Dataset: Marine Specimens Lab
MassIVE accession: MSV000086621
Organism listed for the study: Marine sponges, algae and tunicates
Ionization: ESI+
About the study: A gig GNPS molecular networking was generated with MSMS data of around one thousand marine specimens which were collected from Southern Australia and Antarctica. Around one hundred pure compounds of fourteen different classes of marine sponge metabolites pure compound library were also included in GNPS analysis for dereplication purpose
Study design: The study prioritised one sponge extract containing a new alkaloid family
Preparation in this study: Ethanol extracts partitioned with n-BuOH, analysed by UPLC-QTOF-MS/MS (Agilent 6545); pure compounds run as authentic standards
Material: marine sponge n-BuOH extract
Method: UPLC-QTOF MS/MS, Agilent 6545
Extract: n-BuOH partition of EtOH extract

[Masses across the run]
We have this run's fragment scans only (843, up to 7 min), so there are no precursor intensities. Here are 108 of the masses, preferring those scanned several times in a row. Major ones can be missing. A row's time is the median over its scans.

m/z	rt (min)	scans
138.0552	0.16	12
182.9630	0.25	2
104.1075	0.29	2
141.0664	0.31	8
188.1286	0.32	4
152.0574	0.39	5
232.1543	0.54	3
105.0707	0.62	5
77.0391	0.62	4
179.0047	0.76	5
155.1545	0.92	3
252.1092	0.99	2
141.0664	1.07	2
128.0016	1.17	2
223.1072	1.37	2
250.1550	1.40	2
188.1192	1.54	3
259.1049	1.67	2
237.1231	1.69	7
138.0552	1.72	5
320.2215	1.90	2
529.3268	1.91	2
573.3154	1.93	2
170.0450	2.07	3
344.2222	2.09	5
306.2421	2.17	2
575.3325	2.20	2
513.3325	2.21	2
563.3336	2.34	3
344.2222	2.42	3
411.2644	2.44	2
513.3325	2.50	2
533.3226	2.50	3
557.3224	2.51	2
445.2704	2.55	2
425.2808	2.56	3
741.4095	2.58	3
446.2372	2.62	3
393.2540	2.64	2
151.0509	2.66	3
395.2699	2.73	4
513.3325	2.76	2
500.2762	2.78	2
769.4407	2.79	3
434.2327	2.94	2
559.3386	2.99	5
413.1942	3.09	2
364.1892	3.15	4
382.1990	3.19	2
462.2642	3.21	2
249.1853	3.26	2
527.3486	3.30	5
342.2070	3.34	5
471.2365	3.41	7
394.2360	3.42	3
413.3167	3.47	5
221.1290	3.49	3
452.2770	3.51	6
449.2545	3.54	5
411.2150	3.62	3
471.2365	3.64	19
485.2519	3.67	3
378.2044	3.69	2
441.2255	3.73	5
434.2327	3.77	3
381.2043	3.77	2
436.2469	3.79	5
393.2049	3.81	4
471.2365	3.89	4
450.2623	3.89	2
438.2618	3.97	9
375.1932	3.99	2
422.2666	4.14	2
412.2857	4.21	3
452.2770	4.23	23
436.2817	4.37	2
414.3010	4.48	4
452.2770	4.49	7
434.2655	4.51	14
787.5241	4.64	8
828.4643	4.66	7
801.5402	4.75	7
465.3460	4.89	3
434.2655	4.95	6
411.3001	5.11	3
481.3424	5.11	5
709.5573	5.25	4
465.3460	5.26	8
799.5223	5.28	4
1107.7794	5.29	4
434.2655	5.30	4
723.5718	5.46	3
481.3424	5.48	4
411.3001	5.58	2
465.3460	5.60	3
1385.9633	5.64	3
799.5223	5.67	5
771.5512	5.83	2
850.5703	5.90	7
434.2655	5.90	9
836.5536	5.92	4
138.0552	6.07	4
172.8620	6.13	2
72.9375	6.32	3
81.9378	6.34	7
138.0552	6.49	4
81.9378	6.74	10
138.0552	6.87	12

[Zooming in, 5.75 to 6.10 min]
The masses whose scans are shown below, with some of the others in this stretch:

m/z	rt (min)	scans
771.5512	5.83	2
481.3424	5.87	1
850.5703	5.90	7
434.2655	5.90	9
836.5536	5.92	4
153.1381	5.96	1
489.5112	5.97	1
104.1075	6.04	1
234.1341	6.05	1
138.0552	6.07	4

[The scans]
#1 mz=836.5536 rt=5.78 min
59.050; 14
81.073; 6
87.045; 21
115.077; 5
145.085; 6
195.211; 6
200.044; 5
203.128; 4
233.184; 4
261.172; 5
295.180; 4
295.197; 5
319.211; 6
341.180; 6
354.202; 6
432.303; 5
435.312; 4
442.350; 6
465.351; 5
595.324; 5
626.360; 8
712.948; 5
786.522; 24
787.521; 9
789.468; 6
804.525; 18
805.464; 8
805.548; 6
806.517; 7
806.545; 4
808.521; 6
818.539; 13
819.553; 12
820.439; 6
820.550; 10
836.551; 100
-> Losses from the precursor: H2O to 818.539, C2H4 to 808.521, CH2O to 806.545, CH4O to 804.525. By mass alone: 115.077 C6H11O2+, 87.045 C4H7O2+, 59.050 C3H7O+.

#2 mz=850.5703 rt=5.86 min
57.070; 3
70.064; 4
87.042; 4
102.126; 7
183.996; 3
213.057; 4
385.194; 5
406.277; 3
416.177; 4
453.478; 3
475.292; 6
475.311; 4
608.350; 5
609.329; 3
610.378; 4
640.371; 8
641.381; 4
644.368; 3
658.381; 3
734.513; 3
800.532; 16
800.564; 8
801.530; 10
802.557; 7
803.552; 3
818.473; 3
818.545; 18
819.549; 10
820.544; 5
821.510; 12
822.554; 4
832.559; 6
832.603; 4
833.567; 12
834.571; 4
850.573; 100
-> Losses from the precursor: H2O to 832.559, CH4O to 818.545. By mass alone: 70.064 C4H8N+, 57.070 C4H9+. Often a marker: 70.064 (proline immonium); isomers are possible.

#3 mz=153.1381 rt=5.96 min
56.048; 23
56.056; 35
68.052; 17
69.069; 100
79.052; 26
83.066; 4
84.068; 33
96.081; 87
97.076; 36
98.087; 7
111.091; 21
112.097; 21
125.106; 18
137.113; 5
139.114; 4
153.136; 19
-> Level 3: C9H16N2 | [M+H]+ | 1,8-Diazabicyclo[5.4.0]undec-7-ene or isomer | C1CCC2=NCCCN2CC1. (Organoheterocyclic compounds / Azepanes).
Peak assignments: 56.048 C3H6N+ loss of C6H11N; 69.069 C5H9+ loss of C4H8N2; 96.081 C6H10N+ loss of C3H7N; 97.076 C5H9N2+ loss of C4H8; 111.091 C6H11N2+ loss of C3H6; 125.106 C7H13N2+ loss of C2H4

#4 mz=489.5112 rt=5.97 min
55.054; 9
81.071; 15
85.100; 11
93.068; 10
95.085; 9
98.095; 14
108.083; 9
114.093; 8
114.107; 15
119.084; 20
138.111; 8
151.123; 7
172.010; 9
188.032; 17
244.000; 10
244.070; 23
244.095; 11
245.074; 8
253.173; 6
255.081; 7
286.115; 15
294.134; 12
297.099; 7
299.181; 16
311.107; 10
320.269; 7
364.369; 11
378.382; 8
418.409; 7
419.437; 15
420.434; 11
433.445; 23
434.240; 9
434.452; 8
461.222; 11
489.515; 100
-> By mass alone: 151.123 C9H15N2+, 114.093 C6H12NO+, 85.100 C6H13+, 81.071 C6H9+, 55.054 C4H7+.

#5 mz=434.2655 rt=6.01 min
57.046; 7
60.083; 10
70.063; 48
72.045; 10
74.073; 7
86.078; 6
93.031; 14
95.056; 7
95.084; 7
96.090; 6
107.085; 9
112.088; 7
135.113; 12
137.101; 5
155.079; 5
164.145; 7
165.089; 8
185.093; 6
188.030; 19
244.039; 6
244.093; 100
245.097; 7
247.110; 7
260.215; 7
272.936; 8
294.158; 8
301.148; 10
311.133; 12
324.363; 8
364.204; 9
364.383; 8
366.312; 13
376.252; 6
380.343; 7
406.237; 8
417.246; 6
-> By mass alone: 107.085 C8H11+, 72.045 C3H6NO+, 57.046 C2H5N2+.

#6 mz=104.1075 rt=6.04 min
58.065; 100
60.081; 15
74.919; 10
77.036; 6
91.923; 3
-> Ion formula C5H14NO+; adduct and structure open. Likely class: Organonitrogen compounds. May be an in-source fragment.
Peak assignments: 58.065 C3H8N+ loss of C2H6O; 60.081 C3H10N+ loss of C2H4O

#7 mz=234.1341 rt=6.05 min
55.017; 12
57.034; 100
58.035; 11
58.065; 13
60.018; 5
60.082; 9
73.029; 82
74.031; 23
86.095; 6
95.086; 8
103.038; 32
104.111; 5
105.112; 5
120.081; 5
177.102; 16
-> Ion formula C10H20NO5+; adduct and structure open.
Peak assignments: 55.017 C3H3O+ loss of C7H17NO4; 57.034 C3H5O+ loss of C7H15NO4; 58.065 C3H8N+ loss of C7H12O5; 60.082 C3H10N+ loss of C7H10O5; 73.029 C3H5O2+ loss of C7H15NO3; 95.086 C7H11+ loss of C3H9NO5; 103.038 C4H7O3+ loss of C6H13NO2; 120.081 C8H10N+
Candidates, with the chance of each: C[N+](C)(C)CCOC(=O)C(O)CCC(=O)O as [M]+ (in silico) (0.09); Hydroxypropionylcarnitine, C[N+](C)(C)CC(CC(=O)[O-])OC(=O)CCO as [M+H]+ (0.06); none of these (0.85)

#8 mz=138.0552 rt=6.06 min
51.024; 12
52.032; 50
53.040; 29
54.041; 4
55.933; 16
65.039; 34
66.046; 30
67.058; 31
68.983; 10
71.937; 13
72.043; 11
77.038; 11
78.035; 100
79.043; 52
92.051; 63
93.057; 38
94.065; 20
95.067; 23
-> Ion formula C7H8NO2+; adduct and structure open. Likely class: Pyridines and derivatives.
Peak assignments: 51.024 C4H3+ loss of C3H5NO2; 65.039 C5H5+ loss of C2H3NO2; 72.043 C3H6NO+ loss of C4H2O; 77.038 C6H5+ loss of CH3NO2; 78.035 C5H4N+ loss of C2H4O2; 92.051 C6H6N+ loss of CH2O2; 94.065 C6H8N+ loss of CO2

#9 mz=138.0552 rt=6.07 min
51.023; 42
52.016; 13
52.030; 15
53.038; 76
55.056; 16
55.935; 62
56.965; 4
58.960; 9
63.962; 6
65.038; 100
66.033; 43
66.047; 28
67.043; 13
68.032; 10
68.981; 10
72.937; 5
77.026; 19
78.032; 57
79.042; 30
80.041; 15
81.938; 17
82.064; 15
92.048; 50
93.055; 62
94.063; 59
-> Ion formula C7H8NO2+; adduct and structure open. Likely class: Pyridines and derivatives.
Peak assignments: 51.023 C4H3+ loss of C3H5NO2; 53.038 C4H5+ loss of C3H3NO2; 65.038 C5H5+ loss of C2H3NO2; 66.033 C4H4N+ loss of C3H4O2; 82.064 C5H8N+ loss of C2O2; 92.048 C6H6N+ loss of CH2O2

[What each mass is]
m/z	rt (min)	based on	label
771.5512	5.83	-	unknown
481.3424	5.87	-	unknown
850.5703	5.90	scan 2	unknown
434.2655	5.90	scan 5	unknown
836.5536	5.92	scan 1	unknown
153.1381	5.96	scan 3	tentatively 1,8-Diazabicyclo[5.4.0]undec-7-ene or an isomer, C9H16N2 [M+H]+, usually a lab contaminant
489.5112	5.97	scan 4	unknown
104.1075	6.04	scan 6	C5H14NO+
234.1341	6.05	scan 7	C10H20NO5+
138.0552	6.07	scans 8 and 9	C7H8NO2+